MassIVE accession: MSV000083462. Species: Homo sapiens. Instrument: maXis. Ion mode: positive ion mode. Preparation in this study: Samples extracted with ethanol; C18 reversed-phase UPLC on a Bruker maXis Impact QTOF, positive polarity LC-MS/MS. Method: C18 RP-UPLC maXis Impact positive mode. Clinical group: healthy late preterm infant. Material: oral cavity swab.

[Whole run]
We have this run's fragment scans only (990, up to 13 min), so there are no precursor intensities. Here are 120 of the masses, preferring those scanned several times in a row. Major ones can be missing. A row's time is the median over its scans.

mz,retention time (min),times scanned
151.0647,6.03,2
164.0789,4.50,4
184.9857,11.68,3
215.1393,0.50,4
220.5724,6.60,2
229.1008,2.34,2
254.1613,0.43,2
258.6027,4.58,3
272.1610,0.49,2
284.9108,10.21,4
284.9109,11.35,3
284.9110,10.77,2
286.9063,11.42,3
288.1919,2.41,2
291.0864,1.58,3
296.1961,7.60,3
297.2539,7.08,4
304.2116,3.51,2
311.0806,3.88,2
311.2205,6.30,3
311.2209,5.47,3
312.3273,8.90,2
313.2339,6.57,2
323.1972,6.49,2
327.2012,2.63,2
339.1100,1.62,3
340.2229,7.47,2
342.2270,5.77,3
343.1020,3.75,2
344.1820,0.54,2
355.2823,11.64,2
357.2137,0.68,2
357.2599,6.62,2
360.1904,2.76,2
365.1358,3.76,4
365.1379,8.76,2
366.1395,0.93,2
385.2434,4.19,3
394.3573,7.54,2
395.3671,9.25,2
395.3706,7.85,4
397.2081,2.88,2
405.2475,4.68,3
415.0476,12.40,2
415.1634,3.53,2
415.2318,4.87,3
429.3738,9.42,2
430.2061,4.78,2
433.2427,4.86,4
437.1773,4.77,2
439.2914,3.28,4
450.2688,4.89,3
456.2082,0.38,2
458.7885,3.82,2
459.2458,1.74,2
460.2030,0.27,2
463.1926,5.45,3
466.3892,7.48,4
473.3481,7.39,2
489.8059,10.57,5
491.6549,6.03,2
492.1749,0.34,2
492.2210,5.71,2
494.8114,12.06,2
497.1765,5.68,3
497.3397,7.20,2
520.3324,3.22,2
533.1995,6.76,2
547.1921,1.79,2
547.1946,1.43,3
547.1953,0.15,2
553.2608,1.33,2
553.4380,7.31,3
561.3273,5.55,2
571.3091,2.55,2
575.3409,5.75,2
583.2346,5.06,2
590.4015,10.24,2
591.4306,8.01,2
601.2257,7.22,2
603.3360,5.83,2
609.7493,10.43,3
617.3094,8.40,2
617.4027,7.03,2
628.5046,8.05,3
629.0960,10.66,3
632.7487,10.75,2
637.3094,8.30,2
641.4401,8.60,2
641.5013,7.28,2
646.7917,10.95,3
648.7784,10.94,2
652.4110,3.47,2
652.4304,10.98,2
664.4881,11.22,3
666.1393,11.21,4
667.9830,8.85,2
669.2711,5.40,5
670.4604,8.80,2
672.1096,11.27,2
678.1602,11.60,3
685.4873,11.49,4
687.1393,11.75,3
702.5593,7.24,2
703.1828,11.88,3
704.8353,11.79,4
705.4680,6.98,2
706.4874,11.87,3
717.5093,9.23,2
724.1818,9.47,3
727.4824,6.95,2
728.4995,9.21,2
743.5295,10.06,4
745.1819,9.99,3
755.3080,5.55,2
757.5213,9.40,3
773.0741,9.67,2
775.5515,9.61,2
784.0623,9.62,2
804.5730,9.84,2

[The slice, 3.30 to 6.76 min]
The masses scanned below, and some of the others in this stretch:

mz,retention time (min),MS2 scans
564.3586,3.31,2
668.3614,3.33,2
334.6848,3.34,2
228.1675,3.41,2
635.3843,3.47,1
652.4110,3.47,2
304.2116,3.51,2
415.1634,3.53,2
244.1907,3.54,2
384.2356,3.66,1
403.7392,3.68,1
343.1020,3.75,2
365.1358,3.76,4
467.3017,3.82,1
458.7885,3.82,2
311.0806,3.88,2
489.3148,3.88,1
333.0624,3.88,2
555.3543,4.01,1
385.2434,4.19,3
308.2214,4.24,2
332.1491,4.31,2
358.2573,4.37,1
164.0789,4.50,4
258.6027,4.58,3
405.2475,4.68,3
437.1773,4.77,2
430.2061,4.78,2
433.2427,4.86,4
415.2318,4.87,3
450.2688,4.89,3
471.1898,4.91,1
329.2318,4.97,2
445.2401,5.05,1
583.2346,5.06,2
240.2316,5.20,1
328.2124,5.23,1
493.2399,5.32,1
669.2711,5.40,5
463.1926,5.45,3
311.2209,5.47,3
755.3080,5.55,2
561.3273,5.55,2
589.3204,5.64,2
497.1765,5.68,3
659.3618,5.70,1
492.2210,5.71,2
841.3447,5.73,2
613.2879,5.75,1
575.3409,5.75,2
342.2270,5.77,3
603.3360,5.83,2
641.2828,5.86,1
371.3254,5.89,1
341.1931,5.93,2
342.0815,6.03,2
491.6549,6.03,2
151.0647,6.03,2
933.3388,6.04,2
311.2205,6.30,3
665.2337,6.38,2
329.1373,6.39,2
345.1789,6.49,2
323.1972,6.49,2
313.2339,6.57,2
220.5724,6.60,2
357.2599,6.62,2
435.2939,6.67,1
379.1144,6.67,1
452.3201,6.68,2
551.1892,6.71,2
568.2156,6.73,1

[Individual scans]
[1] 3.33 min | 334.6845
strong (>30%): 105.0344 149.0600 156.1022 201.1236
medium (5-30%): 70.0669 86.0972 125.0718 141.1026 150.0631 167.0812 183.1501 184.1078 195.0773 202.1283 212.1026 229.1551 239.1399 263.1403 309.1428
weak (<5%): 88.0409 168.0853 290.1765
Low-mass fragments fit 125.0718 C6H9N2O+, 86.0972 C5H12N+. Often a marker: 86.0972 (leucine or isoleucine immonium); isomers are possible. Formula: undetermined. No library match.

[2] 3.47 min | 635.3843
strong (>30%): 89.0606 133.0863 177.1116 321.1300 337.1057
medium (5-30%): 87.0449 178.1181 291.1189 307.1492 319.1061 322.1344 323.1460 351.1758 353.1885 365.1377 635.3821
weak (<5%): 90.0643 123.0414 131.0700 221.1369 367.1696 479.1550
Likely HO-PEG14-OH, OCCOCCOCCOCCOCCOCCOCCOCCOCCOCCOCCOCCOCCOCCO (C28H58O15, [M+H]+). (p = 0.79). Class: Organooxygen compounds.
Annotated peaks: 635.3821 = C28H59O15+ precursor; 307.1492 = C24H19+; 177.1116 = C8H17O4+ from *CCOCCOCCOCCO; 133.0863 = C6H13O3+ from *CCOCCOCCO; 131.0700 = C6H11O3+; 89.0606 = C4H9O2+ from *CCOCCO; 87.0449 = C4H7O2+
Ranked candidates for C28H58O15 [M+H]+: HO-PEG14-OH, OCCOCCOCCOCCOCCOCCOCCOCCOCCOCCOCCOCCOCCOCCO 0.79; other 0.21

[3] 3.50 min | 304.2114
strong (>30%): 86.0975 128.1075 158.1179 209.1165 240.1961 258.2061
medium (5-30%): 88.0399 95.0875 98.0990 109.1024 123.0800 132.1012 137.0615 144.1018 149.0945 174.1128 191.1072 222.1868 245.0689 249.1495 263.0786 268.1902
Tentative composition C15H30NO5+. (p = 0.63).
Annotated peaks: 268.1902 = C15H26NO3+ loss of 2 H2O; 258.2061 = C14H28NO3+ loss of CH2O2; 240.1961 = C14H26NO2+ loss of CH2O2 + H2O; 222.1868 = C14H24NO+; 209.1165 = C12H17O3+; 191.1072 = C12H15O2+; 174.1128 = C8H16NO3+; 158.1179 = C8H16NO2+; 144.1018 = C7H14NO2+; 132.1012 = C6H14NO2+; 128.1075 = C7H14NO+; 123.0800 = C8H11O+; 109.1024 = C8H13+; 88.0399 = C3H6NO2+; 86.0975 = C5H12N+
Ranked candidates for C15H29NO5 [M+H]+: CC(C)CC(NC(=O)CC(O)CCCCCCO)C(=O)O (in silico) 0.08; CCOC(=O)CC(O)C(NC(=O)OC(C)(C)C)C(C)CC 0.03; other 0.89

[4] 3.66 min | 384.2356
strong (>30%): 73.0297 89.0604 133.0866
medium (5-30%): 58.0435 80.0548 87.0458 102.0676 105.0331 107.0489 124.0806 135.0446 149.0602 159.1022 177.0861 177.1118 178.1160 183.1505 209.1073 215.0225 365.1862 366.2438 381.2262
Low-mass fragments fit 89.0604 C4H9O2+, 73.0297 C3H5O2+. Often a marker: 89.0604 (polyethylene glycol unit); isomers are possible. Formula: undetermined. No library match.

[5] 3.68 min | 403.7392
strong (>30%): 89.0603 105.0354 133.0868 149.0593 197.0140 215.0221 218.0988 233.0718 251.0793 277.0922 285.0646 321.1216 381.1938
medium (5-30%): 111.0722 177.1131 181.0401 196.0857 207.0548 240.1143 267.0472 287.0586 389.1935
Low-mass fragments fit 133.0868 C6H13O3+, 89.0603 C4H9O2+. Often a marker: 133.0868 (polyethylene glycol unit), 89.0603 (polyethylene glycol unit); isomers are possible. Formula: undetermined. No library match.

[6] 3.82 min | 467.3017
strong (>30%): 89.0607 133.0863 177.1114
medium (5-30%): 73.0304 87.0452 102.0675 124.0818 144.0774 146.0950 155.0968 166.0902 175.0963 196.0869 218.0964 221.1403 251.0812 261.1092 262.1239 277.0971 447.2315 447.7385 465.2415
Low-mass fragments fit 89.0607 C4H9O2+, 87.0452 C4H7O2+. Often a marker: 89.0607 (polyethylene glycol unit); isomers are possible. Formula: undetermined. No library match.

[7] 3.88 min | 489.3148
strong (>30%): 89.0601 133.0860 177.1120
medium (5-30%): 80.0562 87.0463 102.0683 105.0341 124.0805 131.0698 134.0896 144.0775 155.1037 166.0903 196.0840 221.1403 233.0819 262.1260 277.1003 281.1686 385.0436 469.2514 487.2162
Low-mass fragments fit 89.0601 C4H9O2+. Often a marker: 89.0601 (polyethylene glycol unit); isomers are possible. Formula: undetermined. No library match.

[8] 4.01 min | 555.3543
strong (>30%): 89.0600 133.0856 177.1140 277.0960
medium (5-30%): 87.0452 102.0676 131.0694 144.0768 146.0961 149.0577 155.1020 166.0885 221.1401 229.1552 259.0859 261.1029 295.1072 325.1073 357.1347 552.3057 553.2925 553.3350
Low-mass fragments fit 89.0600 C4H9O2+, 87.0452 C4H7O2+. Often a marker: 89.0600 (polyethylene glycol unit); isomers are possible. Formula: undetermined. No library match.

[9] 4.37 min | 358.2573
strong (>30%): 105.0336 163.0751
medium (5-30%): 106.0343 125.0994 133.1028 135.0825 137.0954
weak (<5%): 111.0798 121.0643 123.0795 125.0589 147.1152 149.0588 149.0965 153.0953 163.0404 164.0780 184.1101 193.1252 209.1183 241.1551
Tentative composition C19H36NO5+. A better scan would help confirm this. (p = 0.68).
Annotated peaks: 163.0751 = C10H11O2+; 137.0954 = C9H13O+; 105.0336 = C7H5O+

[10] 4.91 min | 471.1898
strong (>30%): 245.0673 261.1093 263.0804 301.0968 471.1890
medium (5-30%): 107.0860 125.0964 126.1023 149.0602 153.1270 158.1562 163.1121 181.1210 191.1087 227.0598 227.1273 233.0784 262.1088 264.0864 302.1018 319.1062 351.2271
Low-mass fragments fit 107.0860 C8H11+. Formula candidates: C21H32N2O8P+, score 0.10. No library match.

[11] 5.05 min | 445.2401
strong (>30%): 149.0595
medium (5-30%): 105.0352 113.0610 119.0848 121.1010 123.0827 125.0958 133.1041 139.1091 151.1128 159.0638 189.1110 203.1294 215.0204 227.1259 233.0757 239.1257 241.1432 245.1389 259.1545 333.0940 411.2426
Tentative composition C20H38NaO9+. This ion alone may not settle the call. (p = 0.65).
Annotated peaks: 259.1545 = C13H23O5+; 245.1389 = C12H21O5+; 239.1257 = C11H20NaO4+; 227.1259 = C10H20NaO4+; 203.1294 = C10H19O4+; 159.0638 = C5H12NaO4+; 151.1128 = C10H15O+; 149.0595 = C9H9O2+; 139.1091 = C7H16NaO+; 125.0958 = C8H13O+; 121.1010 = C9H13+; 119.0848 = C9H11+; 113.0610 = C6H9O2+

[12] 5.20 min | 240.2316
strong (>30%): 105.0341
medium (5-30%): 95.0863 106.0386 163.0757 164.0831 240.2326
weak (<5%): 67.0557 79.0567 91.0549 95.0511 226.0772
Composition C15H30NO+; not identified further. A better scan would help confirm this.

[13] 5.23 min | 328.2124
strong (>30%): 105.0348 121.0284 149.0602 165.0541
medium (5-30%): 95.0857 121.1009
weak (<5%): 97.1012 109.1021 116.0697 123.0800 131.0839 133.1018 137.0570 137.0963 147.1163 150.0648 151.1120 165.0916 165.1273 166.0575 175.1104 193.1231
Ion C17H30NO5+, likely [M+NH4]+ of C17H26O5; structure open. (p = 0.76).
Annotated peaks: 165.0541 = C9H9O3+; 149.0602 = C9H9O2+; 121.1009 = C9H13+; 121.0284 = C7H5O2+; 105.0348 = C7H5O+; 95.0857 = C7H11+

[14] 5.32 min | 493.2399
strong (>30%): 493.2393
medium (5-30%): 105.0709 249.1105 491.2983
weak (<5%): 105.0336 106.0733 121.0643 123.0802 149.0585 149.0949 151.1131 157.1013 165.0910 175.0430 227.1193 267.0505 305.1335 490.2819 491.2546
Ion C24H38NaO9+, likely [M+Na]+ of C24H38O9; structure open. A better scan would help confirm this. (p = 0.73).
Annotated peaks: 493.2393 = C24H38NaO9+ precursor; 267.0505 = C12H11O7+; 249.1105 = C12H18NaO4+; 165.0910 = C10H13O2+; 157.1013 = C12H13+; 151.1131 = C10H15O+; 149.0949 = C8H14NaO+; 149.0585 = C7H10NaO2+; 123.0802 = C8H11O+; 121.0643 = C8H9O+; 105.0709 = C8H9+; 105.0336 = C7H5O+

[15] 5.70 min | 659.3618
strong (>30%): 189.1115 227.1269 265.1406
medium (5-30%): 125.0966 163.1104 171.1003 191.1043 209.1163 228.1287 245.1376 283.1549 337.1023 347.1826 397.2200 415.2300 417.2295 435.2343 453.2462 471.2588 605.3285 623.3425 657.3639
Tentative composition C33H55O13+. A better scan would help confirm this. (p = 0.70).
Annotated peaks: 623.3425 = C33H51O11+ loss of 2 H2O; 471.2588 = C24H39O9+; 453.2462 = C24H37O8+; 347.1826 = C27H23+; 283.1549 = C15H23O5+; 245.1376 = C12H21O5+; 227.1269 = C12H19O4+; 209.1163 = C12H17O3+; 189.1115 = C9H17O4+; 125.0966 = C8H13O+

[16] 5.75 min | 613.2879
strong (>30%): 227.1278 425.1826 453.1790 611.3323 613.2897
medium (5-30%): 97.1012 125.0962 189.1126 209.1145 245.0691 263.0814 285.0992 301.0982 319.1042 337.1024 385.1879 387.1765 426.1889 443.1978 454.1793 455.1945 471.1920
Low-mass fragments fit 97.1012 C7H13+. Formula: undetermined. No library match.

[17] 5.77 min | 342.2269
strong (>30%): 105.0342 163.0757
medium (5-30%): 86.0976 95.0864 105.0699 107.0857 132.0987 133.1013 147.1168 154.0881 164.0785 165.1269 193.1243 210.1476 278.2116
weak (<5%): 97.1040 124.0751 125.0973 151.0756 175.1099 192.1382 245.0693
Tentative composition C18H32NO5+. (p = 0.54).
Annotated peaks: 278.2116 = C17H28NO2+ loss of CH2O2 + H2O; 192.1382 = C12H18NO+; 165.1269 = C11H17O+; 163.0757 = C10H11O2+; 151.0756 = C9H11O2+; 147.1168 = C11H15+; 133.1013 = C10H13+; 125.0973 = C8H13O+; 124.0751 = C7H10NO+; 107.0857 = C8H11+; 105.0699 = C8H9+; 105.0342 = C7H5O+; 95.0864 = C7H11+; 86.0976 = C5H12N+

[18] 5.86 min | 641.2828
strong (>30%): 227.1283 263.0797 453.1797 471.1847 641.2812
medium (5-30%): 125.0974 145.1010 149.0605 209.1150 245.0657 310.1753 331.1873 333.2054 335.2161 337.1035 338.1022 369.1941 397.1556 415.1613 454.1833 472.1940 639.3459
Low-mass fragments fit 145.1010 C11H13+, 125.0974 C8H13O+. Formula: undetermined. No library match.

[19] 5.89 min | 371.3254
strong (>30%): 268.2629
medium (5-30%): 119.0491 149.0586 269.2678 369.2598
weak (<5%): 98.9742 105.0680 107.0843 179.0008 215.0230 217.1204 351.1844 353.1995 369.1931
Composition C21H43N2O3+; not identified further. A better scan would help confirm this. (p = 0.94).
Annotated peaks: 268.2629 = C17H34NO+; 119.0491 = C8H7O+

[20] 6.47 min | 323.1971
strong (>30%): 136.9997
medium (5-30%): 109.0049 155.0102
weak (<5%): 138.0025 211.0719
Likely butyl 3-dibutoxyphosphorylpropanoate, CCCCOC(=O)CCP(=O)(OCCCC)OCCCC (C15H31O5P, [M+H]+). (p = 0.72).
Annotated peaks: 155.0102 = C3H8O5P+; 136.9997 = C3H6O4P+; 109.0049 = C2H6O3P+
Ranked candidates for C15H31O5P [M+H]+: butyl 3-dibutoxyphosphorylpropanoate, CCCCOC(=O)CCP(=O)(OCCCC)OCCCC 0.72; other 0.28

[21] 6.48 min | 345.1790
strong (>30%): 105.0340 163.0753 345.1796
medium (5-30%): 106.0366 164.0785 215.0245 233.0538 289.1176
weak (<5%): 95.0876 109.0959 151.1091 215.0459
Appears at about the same time as scan 20, and the two masses fit one molecule, C15H31O5P, as [M+H]+ there and [M+Na]+ here. The ion is then C15H31NaO5P+.
Annotated peaks: 345.1796 = C15H31NaO5P+ precursor; 289.1176 = C11H23NaO5P+ loss of C4H8; 215.0459 = C7H13NaO4P+; 163.0753 = C10H11O2+; 105.0340 = C7H5O+
Ranked candidates for C15H31O5P [M+Na]+: butyl 3-dibutoxyphosphorylpropanoate, CCCCOC(=O)CCP(=O)(OCCCC)OCCCC 0.33; butyl 2-dibutoxyphosphorylpropanoate, CCCCOC(=O)C(C)P(=O)(OCCCC)OCCCC 0.05; other 0.62

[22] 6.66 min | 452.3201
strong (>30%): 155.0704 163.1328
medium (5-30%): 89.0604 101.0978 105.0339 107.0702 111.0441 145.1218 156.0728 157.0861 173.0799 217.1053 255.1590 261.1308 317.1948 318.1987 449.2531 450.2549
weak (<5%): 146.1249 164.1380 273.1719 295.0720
Tentatively Bis[2-(2-butoxyethoxy)ethyl] hexandioate, CCCCOCCOCCOC(=O)CCCCC(=O)OCCOCCOCCCC (C22H42O8, [M+NH4]+). (p = 0.67).
Annotated peaks: 163.1328 = C8H19O3+; 157.0861 = C8H13O3+; 155.0704 = C8H11O3+; 145.1218 = C8H17O2+; 111.0441 = C6H7O2+; 107.0702 = C4H11O3+; 105.0339 = C7H5O+; 89.0604 = C4H9O2+
Ranked candidates for C22H42O8 [M+NH4]+: Bis[2-(2-butoxyethoxy)ethyl] hexandioate, CCCCOCCOCCOC(=O)CCCCC(=O)OCCOCCOCCCC 0.67; bis[2-[2-(2-methylpropoxy)ethoxy]ethyl] hexanedioate, CC(C)COCCOCCOC(=O)CCCCC(=O)OCCOCCOCC(C)C 0.05; other 0.28

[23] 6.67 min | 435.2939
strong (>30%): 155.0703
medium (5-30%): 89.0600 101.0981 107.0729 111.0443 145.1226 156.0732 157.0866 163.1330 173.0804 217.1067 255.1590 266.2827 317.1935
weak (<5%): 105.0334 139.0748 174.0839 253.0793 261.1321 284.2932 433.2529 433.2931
Appears at about the same time as scan 22, and the two masses fit one molecule, C22H42O8, as [M+NH4]+ there and [M+H]+ here. Formula C22H42O8, ion [M+H]+. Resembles Bis[2-(2-butoxyethoxy)ethyl] hexandioate (CCCCOCCOCCOC(=O)CCCCC(=O)OCCOCCOCCCC) but not peak for peak; possibly an isomer.
Annotated peaks: 261.1321 = C12H21O6+; 217.1067 = C10H17O5+; 173.0804 = C8H13O4+; 163.1330 = C8H19O3+; 157.0866 = C8H13O3+; 155.0703 = C8H11O3+; 145.1226 = C8H17O2+; 139.0748 = C8H11O2+; 111.0443 = C6H7O2+; 89.0600 = C4H9O2+

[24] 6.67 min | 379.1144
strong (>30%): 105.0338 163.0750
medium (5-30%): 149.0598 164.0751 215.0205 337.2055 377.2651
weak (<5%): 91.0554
Ion C20H20NaO6+, likely [M+Na]+ of C20H20O6; structure open. (p = 0.80). Class: Benzene and substituted derivatives.
Annotated peaks: 163.0750 = C10H11O2+; 149.0598 = C9H9O2+; 105.0338 = C7H5O+; 91.0554 = C7H7+
Ranked candidates for C20H20O6 [M+Na]+: CC(COC(=O)C(C)OC(=O)c1ccccc1)OC(=O)c1ccccc1 (in silico) 0.06; CC(COC(=O)c1ccccc1)OC(=O)C(C)OC(=O)c1ccccc1 (in silico) 0.04; other 0.90

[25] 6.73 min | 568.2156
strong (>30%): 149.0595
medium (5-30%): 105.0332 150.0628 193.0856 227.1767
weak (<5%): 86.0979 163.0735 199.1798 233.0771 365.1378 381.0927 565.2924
Ion C30H34NO10+, likely [M+NH4]+ of C30H30O10; structure open. (p = 0.89). Class: Benzene and substituted derivatives. A better scan would help confirm this.
Annotated peaks: 193.0856 = C11H13O3+; 149.0595 = C9H9O2+; 105.0332 = C7H5O+
Ranked candidates for C30H30O10 [M+NH4]+: O=C(OCCOCCOC(=O)c1ccccc1C(=O)OCCOCCOC(=O)c1ccccc1)c1ccccc1 (in silico) 0.12; O=C(OCCOCCOC(=O)c1ccc(C(=O)OCCOCCOC(=O)c2ccccc2)cc1)c1ccccc1 (in silico) 0.05; other 0.83

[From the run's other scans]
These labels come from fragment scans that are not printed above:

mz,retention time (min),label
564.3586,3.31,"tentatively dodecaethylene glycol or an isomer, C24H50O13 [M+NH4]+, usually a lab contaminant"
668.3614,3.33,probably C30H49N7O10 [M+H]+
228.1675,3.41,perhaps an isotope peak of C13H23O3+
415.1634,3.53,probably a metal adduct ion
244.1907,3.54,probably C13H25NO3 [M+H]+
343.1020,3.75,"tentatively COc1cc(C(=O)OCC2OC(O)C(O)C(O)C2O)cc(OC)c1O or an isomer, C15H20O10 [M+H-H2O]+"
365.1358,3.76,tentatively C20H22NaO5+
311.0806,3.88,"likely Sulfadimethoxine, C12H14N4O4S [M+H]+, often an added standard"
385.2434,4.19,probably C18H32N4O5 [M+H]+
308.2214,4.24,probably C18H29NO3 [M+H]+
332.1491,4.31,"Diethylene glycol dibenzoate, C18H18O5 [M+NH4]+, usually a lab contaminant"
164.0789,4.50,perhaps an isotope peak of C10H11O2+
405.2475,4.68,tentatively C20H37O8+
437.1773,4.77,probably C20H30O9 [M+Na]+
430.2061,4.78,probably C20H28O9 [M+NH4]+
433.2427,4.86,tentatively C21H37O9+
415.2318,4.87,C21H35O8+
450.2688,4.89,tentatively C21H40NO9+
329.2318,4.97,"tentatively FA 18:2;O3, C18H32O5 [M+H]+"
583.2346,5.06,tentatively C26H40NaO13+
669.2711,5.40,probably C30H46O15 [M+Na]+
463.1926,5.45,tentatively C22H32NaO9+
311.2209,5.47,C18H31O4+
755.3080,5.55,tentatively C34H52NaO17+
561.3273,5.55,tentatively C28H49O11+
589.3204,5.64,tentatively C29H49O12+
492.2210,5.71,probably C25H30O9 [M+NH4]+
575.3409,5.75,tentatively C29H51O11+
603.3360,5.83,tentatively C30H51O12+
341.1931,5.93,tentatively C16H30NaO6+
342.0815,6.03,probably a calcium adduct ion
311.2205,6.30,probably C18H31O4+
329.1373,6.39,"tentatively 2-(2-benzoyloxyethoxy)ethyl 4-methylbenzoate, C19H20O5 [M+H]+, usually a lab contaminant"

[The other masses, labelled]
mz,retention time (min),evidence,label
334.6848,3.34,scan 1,unknown
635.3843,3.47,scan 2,"likely HO-PEG14-OH, C28H58O15 [M+H]+, usually a lab contaminant"
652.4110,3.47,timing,"probably [M+NH4]+ of the molecule that gives 635.3843 (likely HO-PEG14-OH), usually a lab contaminant"
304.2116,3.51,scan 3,tentatively C15H30NO5+
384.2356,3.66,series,"likely an ethoxylated polymer, one of a series with steps of C2H4O"
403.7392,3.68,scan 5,unknown
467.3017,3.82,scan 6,unknown
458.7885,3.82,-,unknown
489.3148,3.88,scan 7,unknown
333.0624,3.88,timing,"probably [M+Na]+ of the molecule that gives 311.0806 (likely Sulfadimethoxine), often an added standard"
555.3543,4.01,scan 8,unknown
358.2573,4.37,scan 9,tentatively C19H36NO5+
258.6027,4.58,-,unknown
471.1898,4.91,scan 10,unknown
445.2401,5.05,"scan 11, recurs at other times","tentatively C20H38NaO9+ (perhaps background, or a peak's tail)"
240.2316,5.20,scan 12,probably C15H30NO+
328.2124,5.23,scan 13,probably C17H26O5 [M+NH4]+
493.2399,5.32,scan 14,probably C24H38O9 [M+Na]+
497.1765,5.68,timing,probably [M+Na]+ of the molecule that gives 492.2210 (C25H30O9)
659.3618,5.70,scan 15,tentatively C33H55O13+
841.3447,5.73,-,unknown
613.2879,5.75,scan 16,unknown
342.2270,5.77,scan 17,tentatively C18H32NO5+
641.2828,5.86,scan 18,unknown
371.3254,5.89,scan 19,probably C21H43N2O3+
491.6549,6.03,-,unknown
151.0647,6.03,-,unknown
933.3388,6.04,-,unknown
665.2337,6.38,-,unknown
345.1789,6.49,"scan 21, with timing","probably [M+Na]+ of the molecule that gives 323.1972 (likely butyl 3-dibutoxyphosphorylpropanoate), usually a lab contaminant"
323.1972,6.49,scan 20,"likely butyl 3-dibutoxyphosphorylpropanoate, C15H31O5P [M+H]+, usually a lab contaminant"
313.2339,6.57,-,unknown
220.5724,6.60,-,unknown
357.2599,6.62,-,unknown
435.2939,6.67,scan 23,"tentatively Bis[2-(2-butoxyethoxy)ethyl] hexandioate or an isomer, C22H42O8 [M+H]+, usually a lab contaminant"
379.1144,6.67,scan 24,probably C20H20O6 [M+Na]+
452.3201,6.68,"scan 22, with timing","probably [M+NH4]+ of the molecule that gives 435.2939 (tentatively Bis[2-(2-butoxyethoxy)ethyl] hexandioate or an isomer), usually a lab contaminant"
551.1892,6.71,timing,probably [M+H]+ of the molecule that gives 568.2156 (C30H30O10)
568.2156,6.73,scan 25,probably C30H30O10 [M+NH4]+

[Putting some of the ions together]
- At 3.47 min, 2 masses probably come from one molecule, likely HO-PEG14-OH (C28H58O15), usually a lab contaminant: 635.3843 [M+H]+ and 652.4110 [M+NH4]+.
- At 3.88 min, 2 masses probably come from one molecule, likely Sulfadimethoxine (C12H14N4O4S), often an added standard: 311.0806 [M+H]+ and 333.0624 [M+Na]+.
- At 5.71 min, 2 masses probably come from one molecule, C25H30O9: 492.2210 [M+NH4]+ and 497.1765 [M+Na]+.
- At 6.49 min, 2 masses probably come from one molecule, likely butyl 3-dibutoxyphosphorylpropanoate (C15H31O5P), usually a lab contaminant: 323.1972 [M+H]+ and 345.1789 [M+Na]+.
- At 6.67 min, 2 masses probably come from one molecule, tentatively Bis[2-(2-butoxyethoxy)ethyl] hexandioate or an isomer (C22H42O8), usually a lab contaminant: 435.2939 [M+H]+ and 452.3201 [M+NH4]+.
- At 6.73 min, 2 masses probably come from one molecule, C30H30O10: 568.2156 [M+NH4]+ and 551.1892 [M+H]+.